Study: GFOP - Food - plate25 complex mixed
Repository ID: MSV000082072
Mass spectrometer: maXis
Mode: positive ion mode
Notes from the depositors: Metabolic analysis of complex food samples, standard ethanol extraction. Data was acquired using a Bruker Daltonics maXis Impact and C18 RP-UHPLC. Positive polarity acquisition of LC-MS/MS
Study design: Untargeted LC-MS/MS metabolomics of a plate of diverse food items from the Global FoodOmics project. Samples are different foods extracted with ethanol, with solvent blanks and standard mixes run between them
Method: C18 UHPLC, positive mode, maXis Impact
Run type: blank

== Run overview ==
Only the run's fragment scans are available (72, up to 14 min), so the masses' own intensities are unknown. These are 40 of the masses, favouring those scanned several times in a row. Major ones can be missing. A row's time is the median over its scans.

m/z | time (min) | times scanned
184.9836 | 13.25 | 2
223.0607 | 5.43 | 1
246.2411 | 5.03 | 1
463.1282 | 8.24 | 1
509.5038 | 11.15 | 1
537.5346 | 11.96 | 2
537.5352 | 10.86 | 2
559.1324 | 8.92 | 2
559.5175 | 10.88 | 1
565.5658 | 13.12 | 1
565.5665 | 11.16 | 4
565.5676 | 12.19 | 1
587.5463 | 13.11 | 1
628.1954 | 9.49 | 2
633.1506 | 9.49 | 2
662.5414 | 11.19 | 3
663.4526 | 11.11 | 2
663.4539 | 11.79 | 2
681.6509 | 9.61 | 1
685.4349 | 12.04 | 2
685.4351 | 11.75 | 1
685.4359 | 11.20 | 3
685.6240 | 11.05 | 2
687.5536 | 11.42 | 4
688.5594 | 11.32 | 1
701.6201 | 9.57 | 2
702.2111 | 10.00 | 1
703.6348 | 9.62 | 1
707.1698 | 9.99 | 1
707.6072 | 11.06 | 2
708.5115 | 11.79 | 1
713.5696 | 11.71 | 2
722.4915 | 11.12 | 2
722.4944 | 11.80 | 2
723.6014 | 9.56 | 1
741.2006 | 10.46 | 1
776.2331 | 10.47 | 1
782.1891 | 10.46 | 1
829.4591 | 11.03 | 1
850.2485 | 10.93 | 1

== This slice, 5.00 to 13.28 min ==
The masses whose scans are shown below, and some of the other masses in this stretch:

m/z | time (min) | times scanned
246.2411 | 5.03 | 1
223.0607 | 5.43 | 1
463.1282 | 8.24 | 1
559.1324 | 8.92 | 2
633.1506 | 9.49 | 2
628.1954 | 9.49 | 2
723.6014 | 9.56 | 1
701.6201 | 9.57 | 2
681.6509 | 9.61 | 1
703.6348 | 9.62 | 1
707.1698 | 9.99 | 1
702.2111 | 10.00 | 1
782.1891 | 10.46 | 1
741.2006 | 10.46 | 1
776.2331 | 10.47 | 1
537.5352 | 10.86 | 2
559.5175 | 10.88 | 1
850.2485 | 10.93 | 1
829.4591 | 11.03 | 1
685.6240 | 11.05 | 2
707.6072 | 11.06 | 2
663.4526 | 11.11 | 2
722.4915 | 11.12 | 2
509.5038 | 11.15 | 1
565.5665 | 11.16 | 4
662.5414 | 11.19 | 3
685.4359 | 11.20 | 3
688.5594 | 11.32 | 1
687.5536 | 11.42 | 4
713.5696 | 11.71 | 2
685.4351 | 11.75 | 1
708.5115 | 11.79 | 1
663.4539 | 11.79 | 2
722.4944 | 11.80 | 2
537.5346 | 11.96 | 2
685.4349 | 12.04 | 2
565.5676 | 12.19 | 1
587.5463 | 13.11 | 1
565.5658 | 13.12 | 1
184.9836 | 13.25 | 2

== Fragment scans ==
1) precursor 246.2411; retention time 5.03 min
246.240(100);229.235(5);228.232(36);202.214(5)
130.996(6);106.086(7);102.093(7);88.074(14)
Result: Small ions: 106.086 C4H12NO2+, 88.074 C4H10NO+. No formula scored well. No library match.

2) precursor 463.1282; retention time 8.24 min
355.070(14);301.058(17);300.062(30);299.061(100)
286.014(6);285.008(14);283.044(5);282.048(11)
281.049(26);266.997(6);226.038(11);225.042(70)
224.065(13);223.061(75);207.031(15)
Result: No formula scored well. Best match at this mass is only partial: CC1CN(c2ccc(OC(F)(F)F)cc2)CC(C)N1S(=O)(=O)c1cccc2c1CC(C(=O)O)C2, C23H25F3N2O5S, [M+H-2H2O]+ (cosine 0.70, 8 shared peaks).

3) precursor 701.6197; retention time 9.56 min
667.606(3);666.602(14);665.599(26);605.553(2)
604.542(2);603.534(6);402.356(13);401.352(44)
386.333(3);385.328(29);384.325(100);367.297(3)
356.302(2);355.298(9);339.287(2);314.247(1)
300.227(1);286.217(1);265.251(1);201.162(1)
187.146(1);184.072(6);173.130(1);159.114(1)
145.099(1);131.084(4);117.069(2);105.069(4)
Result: Best ion formula, uncertain: C44H81N2O4+. (p = 0.67).
Peak assignments: 666.602 C44H78N2O2+•; 665.599 C44H77N2O2+ loss of 2 H2O; 603.534 C39H71O4+ loss of C5H10N2; 401.352 C26H45N2O+; 384.325 C26H42NO+; 355.298 C25H39O+; 105.069 C8H9+
Ranked candidates for C44H80N2O4 [M+H]+: CCCCCCC(O)CCCCCCCCCCC(=O)NCc1cccc(CNC(=O)CCCCCCCCCCC(O)CCCCCC)c1 (28%); CCCCCCC(O)CCCCCCCCCCC(=O)NCc1ccc(CNC(=O)CCCCCCCCCCC(O)CCCCCC)cc1 (17%); CCCCCCCC(O)CCCCCCCCCC(=O)NCc1cccc(CNC(=O)CCCCCCCCCC(O)CCCCCCC)c1 (3%); none of these (52%)

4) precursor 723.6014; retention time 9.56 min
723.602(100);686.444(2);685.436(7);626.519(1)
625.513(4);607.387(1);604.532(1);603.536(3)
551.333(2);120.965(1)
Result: Best ion formula, uncertain: C44H80N2NaO4+. Another ion of the same compound would help confirm this.

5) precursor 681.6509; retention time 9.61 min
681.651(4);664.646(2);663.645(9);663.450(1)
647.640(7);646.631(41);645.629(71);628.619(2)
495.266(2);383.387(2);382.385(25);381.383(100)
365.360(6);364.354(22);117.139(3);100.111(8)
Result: Tentatively CCCCCCC(O)CCCCCCCCCCC(=O)NCCCCCCNC(=O)CCCCCCCCCCC(O)CCCCCC or a related isomer (C42H84N2O4, [M+H]+). (p = 0.51).
Peak assignments: 681.651 precursor; 645.629 C42H81N2O2+ loss of 2 H2O; 381.383 C24H49N2O+

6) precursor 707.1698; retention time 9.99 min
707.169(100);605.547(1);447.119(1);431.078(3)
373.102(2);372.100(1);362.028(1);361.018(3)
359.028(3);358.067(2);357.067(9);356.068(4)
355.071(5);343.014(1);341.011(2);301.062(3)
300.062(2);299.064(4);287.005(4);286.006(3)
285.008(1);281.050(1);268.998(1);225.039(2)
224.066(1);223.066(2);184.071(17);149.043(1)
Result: Reads as siloxane background ion. A better scan would help confirm this. (p = 0.93)

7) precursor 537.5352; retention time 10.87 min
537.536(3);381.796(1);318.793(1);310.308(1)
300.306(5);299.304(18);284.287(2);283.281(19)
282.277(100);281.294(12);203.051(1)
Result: Tentatively N-[2-(hexadecanoylamino)ethyl]hexadecanamide, CCCCCCCCCCCCCCCC(=O)NCCNC(=O)CCCCCCCCCCCCCCC or a related isomer (C34H68N2O2, [M+H]+). (p = 0.68). Likely class: Fatty Acyls.
Peak assignments: 537.536 precursor; 299.304 C18H39N2O+; 282.277 C18H36NO+; 281.294 C18H37N2+

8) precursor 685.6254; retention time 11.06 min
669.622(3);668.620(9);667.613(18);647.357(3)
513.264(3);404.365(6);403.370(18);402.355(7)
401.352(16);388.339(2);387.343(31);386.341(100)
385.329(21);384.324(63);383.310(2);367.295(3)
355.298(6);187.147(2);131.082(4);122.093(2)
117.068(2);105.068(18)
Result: Best ion formula, uncertain: C44H81N2O3+. (p = 0.59).
Peak assignments: 667.613 C44H79N2O2+ loss of H2O; 403.370 C26H47N2O+; 401.352 C26H45N2O+; 386.341 C26H44NO+; 384.324 C26H42NO+; 355.298 C25H39O+; 131.082 C5H11N2O2+
Ranked candidates for C44H80N2O3 [M+H]+: CCCCCCCCCCCCCCCCCC(=O)NCc1cccc(CNC(=O)CCCCCCCCCCC(O)CCCCCC)c1 (26%); none of these (74%)

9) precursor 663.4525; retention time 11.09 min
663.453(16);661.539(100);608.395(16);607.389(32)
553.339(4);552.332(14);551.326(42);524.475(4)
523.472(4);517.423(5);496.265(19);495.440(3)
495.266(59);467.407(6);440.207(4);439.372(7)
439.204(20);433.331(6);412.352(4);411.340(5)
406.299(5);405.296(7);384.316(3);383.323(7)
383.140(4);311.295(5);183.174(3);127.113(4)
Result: Composition C42H64O4P+; not identified further. (p = 0.97).
Peak assignments: 663.453 precursor; 607.389 C38H56O4P+ loss of C4H8; 553.339 C34H50O4P+; 551.326 C34H48O4P+; 495.266 C30H40O4P+; 439.204 C26H32O4P+; 383.140 C22H24O4P+

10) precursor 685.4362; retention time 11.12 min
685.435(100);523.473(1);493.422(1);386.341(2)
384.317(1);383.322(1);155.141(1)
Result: Composition C42H63NaO4P+; not identified further. Another ion of the same compound would help confirm this.

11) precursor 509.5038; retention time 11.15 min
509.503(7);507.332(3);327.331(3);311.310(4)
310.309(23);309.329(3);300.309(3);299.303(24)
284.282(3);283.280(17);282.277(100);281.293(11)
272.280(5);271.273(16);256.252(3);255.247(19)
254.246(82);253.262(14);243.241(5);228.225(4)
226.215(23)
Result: Tentatively N-[2-(tetradecanoylamino)ethyl]hexadecanamide, CCCCCCCCCCCCCCCC(=O)NCCNC(=O)CCCCCCCCCCCCC or a related isomer (C32H64N2O2, [M+H]+). (p = 0.50).
Peak assignments: 509.503 precursor; 310.309 C20H40NO+; 299.303 C18H39N2O+; 282.277 C18H36NO+; 281.293 C18H37N2+; 271.273 C16H35N2O+; 254.246 C16H32NO+; 253.262 C16H33N2+; 226.215 C14H28NO+

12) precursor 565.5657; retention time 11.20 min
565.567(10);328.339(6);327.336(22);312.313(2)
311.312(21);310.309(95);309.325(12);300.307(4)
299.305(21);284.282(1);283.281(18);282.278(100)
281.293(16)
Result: Tentatively N-[2-(hexadecanoylamino)ethyl]octadecanamide, CCCCCCCCCCCCCCCCCC(=O)NCCNC(=O)CCCCCCCCCCCCCCC or a related isomer (C36H72N2O2, [M+H]+). (p = 0.52).
Peak assignments: 565.567 precursor; 327.336 C20H43N2O+; 310.309 C20H40NO+; 309.325 C20H41N2+; 299.305 C18H39N2O+; 282.278 C18H36NO+; 281.293 C18H37N2+
Ranked candidates for C36H72N2O2 [M+H]+: N-[2-(hexadecanoylamino)ethyl]octadecanamide, CCCCCCCCCCCCCCCCCC(=O)NCCNC(=O)CCCCCCCCCCCCCCC (43%); none of these (57%)

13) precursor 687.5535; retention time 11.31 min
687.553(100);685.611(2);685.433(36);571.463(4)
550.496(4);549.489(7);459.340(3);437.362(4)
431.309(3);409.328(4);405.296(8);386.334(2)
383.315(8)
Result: Composition C41H76NaO6+; not identified further.

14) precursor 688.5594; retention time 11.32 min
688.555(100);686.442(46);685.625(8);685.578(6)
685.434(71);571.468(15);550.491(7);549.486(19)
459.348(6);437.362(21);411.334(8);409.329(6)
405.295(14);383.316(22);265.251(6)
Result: Best ion formula, uncertain: C41H76NaO6+. The selected precursor is its M+1 isotope peak.

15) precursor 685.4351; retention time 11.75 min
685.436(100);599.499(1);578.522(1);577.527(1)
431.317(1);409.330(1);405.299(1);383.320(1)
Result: Composition C42H63NaO4P+; not identified further. Another ion of the same compound would help confirm this.

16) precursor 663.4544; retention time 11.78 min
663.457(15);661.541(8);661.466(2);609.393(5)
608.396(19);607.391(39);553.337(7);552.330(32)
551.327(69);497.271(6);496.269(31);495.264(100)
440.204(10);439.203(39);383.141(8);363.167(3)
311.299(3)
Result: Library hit: Tris(2,4-di-tert-butylphenyl)phosphate; C42H63O4P; [M+H]+; CC(C)(C)c1ccc(OP(=O)(Oc2ccc(C(C)(C)C)cc2C(C)(C)C)Oc2ccc(C(C)(C)C)cc2C(C)(C)C)c(C(C)(C)C)c1.
Peak assignments: 663.457 precursor; 607.391 C38H56O4P+ loss of C4H8; 551.327 C34H48O4P+; 495.264 C30H40O4P+; 439.203 C26H32O4P+; 383.141 C22H24O4P+

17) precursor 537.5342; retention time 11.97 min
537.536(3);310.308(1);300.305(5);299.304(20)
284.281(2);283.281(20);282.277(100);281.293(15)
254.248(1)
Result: Tentatively N-[2-(hexadecanoylamino)ethyl]hexadecanamide, CCCCCCCCCCCCCCCC(=O)NCCNC(=O)CCCCCCCCCCCCCCC or a related isomer (C34H68N2O2, [M+H]+). (p = 0.68). Likely class: Fatty Acyls.
Peak assignments: 537.536 precursor; 299.304 C18H39N2O+; 282.277 C18H36NO+; 281.293 C18H37N2+

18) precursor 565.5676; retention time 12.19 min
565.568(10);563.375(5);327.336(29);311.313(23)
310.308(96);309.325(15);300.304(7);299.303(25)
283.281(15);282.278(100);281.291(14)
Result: Tentatively N-[2-(hexadecanoylamino)ethyl]octadecanamide, CCCCCCCCCCCCCCCCCC(=O)NCCNC(=O)CCCCCCCCCCCCCCC or a related isomer (C36H72N2O2, [M+H]+). (p = 0.52).
Peak assignments: 565.568 precursor; 327.336 C20H43N2O+; 310.308 C20H40NO+; 309.325 C20H41N2+; 282.278 C18H36NO+
Ranked candidates for C36H72N2O2 [M+H]+: N-[2-(hexadecanoylamino)ethyl]octadecanamide, CCCCCCCCCCCCCCCCCC(=O)NCCNC(=O)CCCCCCCCCCCCCCC (43%); none of these (57%)

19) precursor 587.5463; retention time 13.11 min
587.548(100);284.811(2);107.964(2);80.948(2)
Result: Composition C36H72N2NaO2+; not identified further. Another ion of the same compound would help confirm this.

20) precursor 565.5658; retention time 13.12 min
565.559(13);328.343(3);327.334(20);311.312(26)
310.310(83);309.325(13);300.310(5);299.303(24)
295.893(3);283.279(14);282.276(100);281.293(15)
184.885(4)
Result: Best ion formula, uncertain: C36H73N2O2+. This spectrum alone may not be enough to confirm it.

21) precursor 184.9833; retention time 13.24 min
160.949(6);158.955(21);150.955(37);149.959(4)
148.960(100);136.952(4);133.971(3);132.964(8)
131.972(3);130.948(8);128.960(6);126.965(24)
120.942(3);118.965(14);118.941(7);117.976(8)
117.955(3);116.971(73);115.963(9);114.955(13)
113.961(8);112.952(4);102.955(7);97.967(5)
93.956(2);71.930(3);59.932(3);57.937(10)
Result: Reads as inorganic or metal-containing ion. (p = 0.80)

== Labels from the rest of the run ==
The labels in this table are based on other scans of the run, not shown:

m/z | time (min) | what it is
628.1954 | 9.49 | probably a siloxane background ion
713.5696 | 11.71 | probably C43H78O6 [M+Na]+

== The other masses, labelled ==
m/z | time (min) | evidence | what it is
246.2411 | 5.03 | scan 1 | unassigned
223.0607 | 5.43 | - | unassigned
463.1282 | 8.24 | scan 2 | unassigned
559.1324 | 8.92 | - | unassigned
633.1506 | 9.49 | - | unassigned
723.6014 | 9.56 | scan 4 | tentatively C44H80N2NaO4+
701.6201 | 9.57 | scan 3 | tentatively C44H81N2O4+
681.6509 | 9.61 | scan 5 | tentatively CCCCCCC(O)CCCCCCCCCCC(=O)NCCCCCCNC(=O)CCCCCCCCCCC(O)CCCCCC or an isomer, C42H84N2O4 [M+H]+, usually a lab contaminant
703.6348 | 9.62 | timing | probably [M+Na]+ of the molecule that gives 681.6509 (C42H84N2O4), usually a lab contaminant
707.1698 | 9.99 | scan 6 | probably a siloxane background ion
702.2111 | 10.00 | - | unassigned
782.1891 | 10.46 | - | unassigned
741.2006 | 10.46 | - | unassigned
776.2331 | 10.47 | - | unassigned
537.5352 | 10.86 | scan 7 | tentatively N-[2-(hexadecanoylamino)ethyl]hexadecanamide or an isomer, C34H68N2O2 [M+H]+, usually a lab contaminant
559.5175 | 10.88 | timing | probably [M+Na]+ of the molecule that gives 537.5352 (tentatively N-[2-(hexadecanoylamino)ethyl]hexadecanamide or an isomer), usually a lab contaminant
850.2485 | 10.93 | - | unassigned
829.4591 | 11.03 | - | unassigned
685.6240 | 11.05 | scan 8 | tentatively C44H81N2O3+
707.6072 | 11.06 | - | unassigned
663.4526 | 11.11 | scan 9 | C42H64O4P+
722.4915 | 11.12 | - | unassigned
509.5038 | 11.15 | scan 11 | tentatively N-[2-(tetradecanoylamino)ethyl]hexadecanamide or an isomer, C32H64N2O2 [M+H]+, usually a lab contaminant
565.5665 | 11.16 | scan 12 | tentatively N-[2-(hexadecanoylamino)ethyl]octadecanamide or an isomer, C36H72N2O2 [M+H]+, usually a lab contaminant
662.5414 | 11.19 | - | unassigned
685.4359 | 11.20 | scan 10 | probably C42H63NaO4P+
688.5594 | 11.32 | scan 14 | perhaps an isotope peak of C41H76NaO6+
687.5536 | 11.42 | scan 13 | probably C41H76NaO6+
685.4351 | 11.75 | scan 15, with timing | probably [M+Na]+ of the molecule that gives 663.4539 (putatively Tris(2,4-di-tert-butylphenyl)phosphate), usually a lab contaminant
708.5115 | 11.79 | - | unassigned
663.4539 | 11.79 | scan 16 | putatively Tris(2,4-di-tert-butylphenyl)phosphate, C42H63O4P [M+H]+, usually a lab contaminant
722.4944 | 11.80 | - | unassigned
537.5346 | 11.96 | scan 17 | tentatively N-[2-(hexadecanoylamino)ethyl]hexadecanamide or an isomer, C34H68N2O2 [M+H]+, usually a lab contaminant
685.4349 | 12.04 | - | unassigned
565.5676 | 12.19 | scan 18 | tentatively N-[2-(hexadecanoylamino)ethyl]octadecanamide or an isomer, C36H72N2O2 [M+H]+, usually a lab contaminant
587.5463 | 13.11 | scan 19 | probably C36H72N2NaO2+
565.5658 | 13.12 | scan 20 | tentatively C36H73N2O2+
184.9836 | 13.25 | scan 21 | probably an inorganic or metal-containing ion

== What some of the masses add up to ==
- At 9.61 min, 2 masses probably come from one molecule, tentatively CCCCCCC(O)CCCCCCCCCCC(=O)NCCCCCCNC(=O)CCCCCCCCCCC(O)CCCCCC or an isomer (C42H84N2O4), usually a lab contaminant: 681.6509 [M+H]+ and 703.6348 [M+Na]+.
- At 10.86 min, 2 masses probably come from one molecule, tentatively N-[2-(hexadecanoylamino)ethyl]hexadecanamide or an isomer (C34H68N2O2), usually a lab contaminant: 537.5352 [M+H]+ and 559.5175 [M+Na]+.
- At 11.79 min, 2 masses probably come from one molecule, putatively Tris(2,4-di-tert-butylphenyl)phosphate (C42H63O4P), usually a lab contaminant: 663.4539 [M+H]+ and 685.4351 [M+Na]+.